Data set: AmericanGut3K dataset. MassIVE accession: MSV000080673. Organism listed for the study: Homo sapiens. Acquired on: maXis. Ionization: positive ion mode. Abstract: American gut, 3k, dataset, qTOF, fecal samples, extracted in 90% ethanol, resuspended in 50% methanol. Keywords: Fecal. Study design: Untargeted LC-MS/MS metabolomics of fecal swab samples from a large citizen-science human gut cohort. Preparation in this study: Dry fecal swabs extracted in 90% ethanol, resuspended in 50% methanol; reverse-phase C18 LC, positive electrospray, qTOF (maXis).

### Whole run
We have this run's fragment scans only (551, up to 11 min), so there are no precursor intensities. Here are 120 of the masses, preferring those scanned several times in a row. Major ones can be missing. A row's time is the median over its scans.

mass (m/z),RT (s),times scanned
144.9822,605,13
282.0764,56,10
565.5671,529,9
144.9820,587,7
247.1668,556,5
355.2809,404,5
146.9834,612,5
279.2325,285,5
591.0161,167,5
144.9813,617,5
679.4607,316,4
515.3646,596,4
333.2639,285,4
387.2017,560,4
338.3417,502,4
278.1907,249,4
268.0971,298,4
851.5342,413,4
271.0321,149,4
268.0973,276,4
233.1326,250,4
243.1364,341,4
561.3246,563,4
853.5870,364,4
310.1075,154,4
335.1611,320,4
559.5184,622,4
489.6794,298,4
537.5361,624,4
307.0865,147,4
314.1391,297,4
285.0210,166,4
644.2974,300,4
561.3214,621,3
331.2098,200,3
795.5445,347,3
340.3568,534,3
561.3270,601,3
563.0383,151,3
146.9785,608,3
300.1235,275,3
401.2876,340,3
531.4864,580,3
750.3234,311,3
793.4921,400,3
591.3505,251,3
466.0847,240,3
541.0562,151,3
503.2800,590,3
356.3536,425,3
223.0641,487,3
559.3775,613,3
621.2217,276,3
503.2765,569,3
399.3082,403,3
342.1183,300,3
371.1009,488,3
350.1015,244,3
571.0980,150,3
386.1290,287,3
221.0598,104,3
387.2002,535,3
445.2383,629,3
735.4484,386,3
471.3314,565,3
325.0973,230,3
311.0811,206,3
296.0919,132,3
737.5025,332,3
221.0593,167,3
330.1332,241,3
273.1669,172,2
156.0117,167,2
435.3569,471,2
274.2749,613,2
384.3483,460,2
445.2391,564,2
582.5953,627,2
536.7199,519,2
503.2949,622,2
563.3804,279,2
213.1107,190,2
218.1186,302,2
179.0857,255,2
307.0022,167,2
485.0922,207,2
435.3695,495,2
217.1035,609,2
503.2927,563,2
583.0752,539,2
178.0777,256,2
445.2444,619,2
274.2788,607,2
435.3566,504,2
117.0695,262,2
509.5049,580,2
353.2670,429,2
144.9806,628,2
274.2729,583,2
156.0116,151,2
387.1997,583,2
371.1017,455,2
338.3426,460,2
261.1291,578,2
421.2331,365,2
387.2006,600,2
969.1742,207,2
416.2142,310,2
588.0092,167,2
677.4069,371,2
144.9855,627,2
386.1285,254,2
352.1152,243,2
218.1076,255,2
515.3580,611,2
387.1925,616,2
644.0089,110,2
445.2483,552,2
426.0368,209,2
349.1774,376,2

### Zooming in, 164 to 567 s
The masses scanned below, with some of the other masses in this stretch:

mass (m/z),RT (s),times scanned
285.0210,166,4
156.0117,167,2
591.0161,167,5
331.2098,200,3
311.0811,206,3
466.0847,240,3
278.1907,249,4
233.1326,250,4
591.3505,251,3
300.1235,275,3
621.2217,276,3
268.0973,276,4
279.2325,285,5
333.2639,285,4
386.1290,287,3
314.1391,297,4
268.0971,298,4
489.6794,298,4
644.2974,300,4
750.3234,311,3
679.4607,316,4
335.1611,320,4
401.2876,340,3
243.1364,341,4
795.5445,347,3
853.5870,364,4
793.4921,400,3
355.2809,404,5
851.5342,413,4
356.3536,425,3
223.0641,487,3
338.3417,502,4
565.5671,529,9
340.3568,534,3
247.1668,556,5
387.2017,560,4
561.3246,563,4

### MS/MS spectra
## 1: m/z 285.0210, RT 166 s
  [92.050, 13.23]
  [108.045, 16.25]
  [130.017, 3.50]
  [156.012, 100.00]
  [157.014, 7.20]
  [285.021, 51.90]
Best structure, with high confidence: Sulfachloropyridazine, Nc1ccc(S(=O)(=O)Nc2ccc(Cl)nn2)cc1 (C10H9ClN4O2S, [M+H]+). Confidence 0.91.
Chance of each structure for C10H9ClN4O2S [M+H]+:
Sulfachloropyridazine, Nc1ccc(S(=O)(=O)Nc2ccc(Cl)nn2)cc1 0.91
Sulfaclozine, Nc1ccc(S(=O)(=O)Nc2cncc(Cl)n2)cc1 0.04
other 0.05
Peak formulas, by exact mass:
m/z 92.050 C6H6N+ from *c1ccc(N)cc1
m/z 108.045 C6H6NO+
m/z 156.012 C6H6NO2S+ from *S(=O)(=O)c1ccc(N)cc1
m/z 285.021 precursor

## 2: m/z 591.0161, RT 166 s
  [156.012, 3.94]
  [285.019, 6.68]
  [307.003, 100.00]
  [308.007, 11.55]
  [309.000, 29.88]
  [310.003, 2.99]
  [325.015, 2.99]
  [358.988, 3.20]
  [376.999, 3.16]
Elutes with scan 1, and together they fit one molecule, C10H9ClN4O2S, as [M+H]+ there and [2M+Na]+ here. The ion is then C20H18Cl2N8NaO4S2+.

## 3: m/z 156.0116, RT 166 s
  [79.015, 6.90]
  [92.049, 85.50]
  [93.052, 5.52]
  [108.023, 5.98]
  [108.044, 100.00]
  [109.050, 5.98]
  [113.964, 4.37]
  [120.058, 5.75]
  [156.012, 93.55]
Composition C6H6NO2S+; not identified further. Confidence 0.99.
Peak formulas, by exact mass:
m/z 92.049 C6H6N+ loss of O2S
m/z 108.044 C6H6NO+ loss of OS
m/z 113.964 C3NO2S+ loss of C3H6
m/z 156.012 precursor

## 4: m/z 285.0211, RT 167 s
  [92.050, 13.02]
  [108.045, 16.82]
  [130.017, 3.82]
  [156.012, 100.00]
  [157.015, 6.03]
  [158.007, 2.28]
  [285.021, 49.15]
Best structure, with high confidence: Sulfachloropyridazine, Nc1ccc(S(=O)(=O)Nc2ccc(Cl)nn2)cc1 (C10H9ClN4O2S, [M+H]+). Confidence 0.91. Class: Benzene and substituted derivatives.
Chance of each structure for C10H9ClN4O2S [M+H]+:
Sulfachloropyridazine, Nc1ccc(S(=O)(=O)Nc2ccc(Cl)nn2)cc1 0.91
Sulfaclozine, Nc1ccc(S(=O)(=O)Nc2cncc(Cl)n2)cc1 0.04
other 0.05
Peak formulas, by exact mass:
m/z 92.050 C6H6N+ from *c1ccc(N)cc1
m/z 108.045 C6H6NO+
m/z 156.012 C6H6NO2S+ from *S(=O)(=O)c1ccc(N)cc1
m/z 285.021 precursor

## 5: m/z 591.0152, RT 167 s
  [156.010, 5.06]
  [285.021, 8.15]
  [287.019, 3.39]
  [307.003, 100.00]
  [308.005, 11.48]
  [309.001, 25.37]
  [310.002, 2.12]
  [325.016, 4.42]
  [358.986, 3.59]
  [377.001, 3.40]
Elutes with scan 1, and the two masses fit one molecule, C10H9ClN4O2S, as [M+H]+ there and [2M+Na]+ here. That would make the ion C20H18Cl2N8NaO4S2+.

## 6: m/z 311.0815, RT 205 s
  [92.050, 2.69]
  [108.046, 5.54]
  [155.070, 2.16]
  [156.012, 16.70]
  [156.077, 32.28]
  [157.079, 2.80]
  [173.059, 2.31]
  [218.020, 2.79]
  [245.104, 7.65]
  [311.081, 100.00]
Composition C12H15N4O4S+; not identified further. Confidence 1.00.
Peak formulas, by exact mass:
m/z 92.050 C6H6N+
m/z 155.070 C8H11O3+
m/z 156.012 C6H6NO2S+
m/z 156.077 C6H10N3O2+
m/z 245.104 C12H13N4O2+ loss of H2O2S
m/z 311.081 precursor

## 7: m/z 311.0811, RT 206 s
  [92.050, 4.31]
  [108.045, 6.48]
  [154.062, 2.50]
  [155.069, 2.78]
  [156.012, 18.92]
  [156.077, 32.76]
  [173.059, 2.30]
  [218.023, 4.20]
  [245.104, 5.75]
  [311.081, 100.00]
Sulfadimethoxine, C12H14N4O4S, [M+H]+, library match (level 2). SMILES O(C)c1cc(NS(=O)(=O)c2ccc(N)cc2)nc(OC)n1 Could also be Sulfadoxine (COc1ncnc(NS(=O)(=O)c2ccc(N)cc2)c1OC).
Peak formulas, by exact mass:
m/z 92.050 C6H6N+
m/z 108.045 C6H6NO+
m/z 154.062 C6H8N3O2+
m/z 156.012 C6H6NO2S+
m/z 156.077 C6H10N3O2+
m/z 218.023 C6H8N3O4S+ loss of C6H7N
m/z 245.104 C12H13N4O2+ loss of H2O2S
m/z 311.081 precursor

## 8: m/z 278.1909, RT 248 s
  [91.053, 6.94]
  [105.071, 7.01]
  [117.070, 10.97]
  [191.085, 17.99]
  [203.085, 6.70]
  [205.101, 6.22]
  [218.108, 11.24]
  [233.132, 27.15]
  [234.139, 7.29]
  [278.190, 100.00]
[M+H]+, C20H23N, CN(C)CCC=C1c2ccccc2CCc2ccccc21, Amitriptyline [level 2].
Peak formulas, by exact mass:
m/z 91.053 C7H7+ benzyl/tropylium
m/z 105.071 C8H9+
m/z 117.070 C9H9+
m/z 191.085 C15H11+ loss of C5H13N
m/z 205.101 C16H13+ from *C=C1c2ccccc2CCc2ccccc21
m/z 218.108 C17H14+•
m/z 233.132 C18H17+ loss of C2H7N
m/z 278.190 precursor

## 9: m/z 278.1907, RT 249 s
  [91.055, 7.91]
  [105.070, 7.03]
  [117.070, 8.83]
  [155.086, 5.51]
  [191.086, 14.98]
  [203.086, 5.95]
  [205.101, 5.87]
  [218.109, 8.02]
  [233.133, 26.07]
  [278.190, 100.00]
Composition C20H24N+; not identified further. Confidence 1.00.
Peak formulas, by exact mass:
m/z 91.055 C7H7+
m/z 105.070 C8H9+
m/z 117.070 C9H9+
m/z 155.086 C12H11+
m/z 191.086 C15H11+ loss of C5H13N
m/z 205.101 C16H13+ loss of C4H11N
m/z 218.109 C17H14+•
m/z 233.133 C18H17+ loss of C2H7N
m/z 278.190 precursor

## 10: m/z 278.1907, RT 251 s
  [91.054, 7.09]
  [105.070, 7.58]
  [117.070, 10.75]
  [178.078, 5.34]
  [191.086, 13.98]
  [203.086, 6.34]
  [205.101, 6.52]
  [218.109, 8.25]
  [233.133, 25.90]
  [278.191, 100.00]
Composition C20H24N+; not identified further. Confidence 1.00.
Peak formulas, by exact mass:
m/z 91.054 C7H7+
m/z 105.070 C8H9+
m/z 117.070 C9H9+
m/z 178.078 C14H10+•
m/z 191.086 C15H11+ loss of C5H13N
m/z 205.101 C16H13+ loss of C4H11N
m/z 218.109 C17H14+•
m/z 233.133 C18H17+ loss of C2H7N
m/z 278.191 precursor

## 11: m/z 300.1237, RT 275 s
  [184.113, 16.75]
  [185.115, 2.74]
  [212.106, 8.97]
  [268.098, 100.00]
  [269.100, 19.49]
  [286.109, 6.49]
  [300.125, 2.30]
C17H18NO4+; most likely C17H17NO4 as [M+H]+. No structure assigned. Confidence 1.00.
Chance of each structure for C17H17NO4 [M+H]+:
COC(=O)c1cc2cc3c4c(c2oc1=O)CCCN4CCC3 (in silico) 0.20
other 0.80
Peak formulas, by exact mass:
m/z 184.113 C13H14N+
m/z 212.106 C14H14NO+ loss of C3H4O3
m/z 268.098 C16H14NO3+ loss of CH4O
m/z 300.125 precursor

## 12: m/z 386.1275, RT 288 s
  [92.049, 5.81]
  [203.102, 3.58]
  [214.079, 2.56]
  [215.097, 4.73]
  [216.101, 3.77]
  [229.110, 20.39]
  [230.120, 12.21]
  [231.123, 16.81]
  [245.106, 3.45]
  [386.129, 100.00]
C18H20N5O3S+; most likely C18H19N5O3S as [M+H]+. No structure assigned. Confidence 0.96.
Chance of each structure for C18H19N5O3S [M+H]+:
Nc1ccc(S(=O)(=O)Nc2nc3ccccc3nc2N2CCOCC2)cc1 0.24
other 0.76
Peak formulas, by exact mass:
m/z 92.049 C6H6N+
m/z 216.101 C13H14NO2+
m/z 229.110 C14H15NO2+•
m/z 231.123 C12H15N4O+
m/z 386.129 precursor

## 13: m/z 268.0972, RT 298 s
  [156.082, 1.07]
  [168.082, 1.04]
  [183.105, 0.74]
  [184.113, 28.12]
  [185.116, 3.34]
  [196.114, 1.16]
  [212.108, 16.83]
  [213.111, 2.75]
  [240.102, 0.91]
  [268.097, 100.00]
Composition C16H14NO3+; not identified further. Possibly formed in the source. Confidence 0.99.
Peak formulas, by exact mass:
m/z 184.113 C13H14N+ loss of C3O3
m/z 212.108 C14H14NO+ loss of C2O2
m/z 268.097 precursor

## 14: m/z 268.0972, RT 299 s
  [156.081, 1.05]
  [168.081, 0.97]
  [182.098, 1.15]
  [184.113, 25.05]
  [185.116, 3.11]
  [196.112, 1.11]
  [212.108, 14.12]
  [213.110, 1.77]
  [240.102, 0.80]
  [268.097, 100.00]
Composition C16H14NO3+; not identified further. Possibly formed in the source. Confidence 0.99.
Peak formulas, by exact mass:
m/z 156.081 C11H10N+
m/z 184.113 C13H14N+ loss of C3O3
m/z 196.112 C14H14N+ loss of C2O3
m/z 212.108 C14H14NO+ loss of C2O2
m/z 268.097 precursor

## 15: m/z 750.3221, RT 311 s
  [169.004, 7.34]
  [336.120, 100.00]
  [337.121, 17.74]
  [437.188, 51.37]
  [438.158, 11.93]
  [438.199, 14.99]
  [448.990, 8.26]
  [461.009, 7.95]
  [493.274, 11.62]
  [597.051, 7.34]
Level 4: C38H42F3N7O6 | [M+H]+.

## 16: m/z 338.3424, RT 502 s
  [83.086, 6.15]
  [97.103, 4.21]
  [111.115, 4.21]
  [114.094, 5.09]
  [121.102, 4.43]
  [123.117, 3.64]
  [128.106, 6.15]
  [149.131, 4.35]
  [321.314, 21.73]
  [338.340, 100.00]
C22H44NO+; most likely C22H43NO as [M+H]+. No structure assigned. Confidence 0.93.
Peak formulas, by exact mass:
m/z 83.086 C6H11+
m/z 121.102 C9H13+
m/z 123.117 C9H15+
m/z 128.106 C7H14NO+
m/z 321.314 C22H41O+ loss of NH3
m/z 338.340 precursor

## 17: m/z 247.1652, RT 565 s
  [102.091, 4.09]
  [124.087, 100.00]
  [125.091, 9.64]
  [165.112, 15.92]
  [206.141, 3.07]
Composition C12H19N6+; not identified further. Confidence 0.92.
Peak formulas, by exact mass:
m/z 124.087 C6H10N3+
m/z 165.112 C8H13N4+ loss of C4H6N2

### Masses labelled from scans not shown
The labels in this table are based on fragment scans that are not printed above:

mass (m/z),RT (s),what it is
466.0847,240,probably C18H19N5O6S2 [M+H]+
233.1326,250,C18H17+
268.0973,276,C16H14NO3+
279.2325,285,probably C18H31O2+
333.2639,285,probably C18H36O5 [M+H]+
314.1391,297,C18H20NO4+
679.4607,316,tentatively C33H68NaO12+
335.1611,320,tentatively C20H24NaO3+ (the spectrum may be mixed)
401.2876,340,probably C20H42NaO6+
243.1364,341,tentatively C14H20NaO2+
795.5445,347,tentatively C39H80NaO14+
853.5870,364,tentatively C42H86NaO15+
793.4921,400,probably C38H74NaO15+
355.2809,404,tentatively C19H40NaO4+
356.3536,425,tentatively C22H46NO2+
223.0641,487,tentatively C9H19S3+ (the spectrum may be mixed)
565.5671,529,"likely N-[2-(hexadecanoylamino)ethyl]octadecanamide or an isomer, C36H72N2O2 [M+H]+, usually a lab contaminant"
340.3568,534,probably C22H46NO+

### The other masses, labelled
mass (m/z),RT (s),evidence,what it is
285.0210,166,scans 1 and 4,"Sulfachloropyridazine, C10H9ClN4O2S [M+H]+, often an added standard"
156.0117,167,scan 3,C6H6NO2S+
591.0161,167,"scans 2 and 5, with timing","probably [2M+Na]+ of the molecule that gives 285.0210 (Sulfachloropyridazine), often an added standard"
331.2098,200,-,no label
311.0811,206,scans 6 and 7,"putatively Sulfadimethoxine or an isomer, C12H14N4O4S [M+H]+, often an added standard"
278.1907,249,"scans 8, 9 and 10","putatively Amitriptyline, C20H23N [M+H]+"
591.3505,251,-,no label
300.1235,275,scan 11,probably C17H17NO4 [M+H]+
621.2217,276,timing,probably [2M+Na]+ of the molecule that gives 300.1235 (C17H17NO4)
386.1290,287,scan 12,probably C18H19N5O3S [M+H]+
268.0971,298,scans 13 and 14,C16H14NO3+
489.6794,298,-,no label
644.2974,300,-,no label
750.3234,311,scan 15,probably C38H42F3N7O6 [M+H]+
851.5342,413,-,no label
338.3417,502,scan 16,probably C22H43NO [M+H]+
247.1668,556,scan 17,C12H19N6+
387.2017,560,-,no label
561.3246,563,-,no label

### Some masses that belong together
- At 166 s, 2 masses probably come from one molecule, Sulfachloropyridazine (C10H9ClN4O2S), often an added standard: 285.0210 [M+H]+ and 591.0161 [2M+Na]+.
- At 275 s, 2 masses probably come from one molecule, C17H17NO4: 300.1235 [M+H]+ and 621.2217 [2M+Na]+.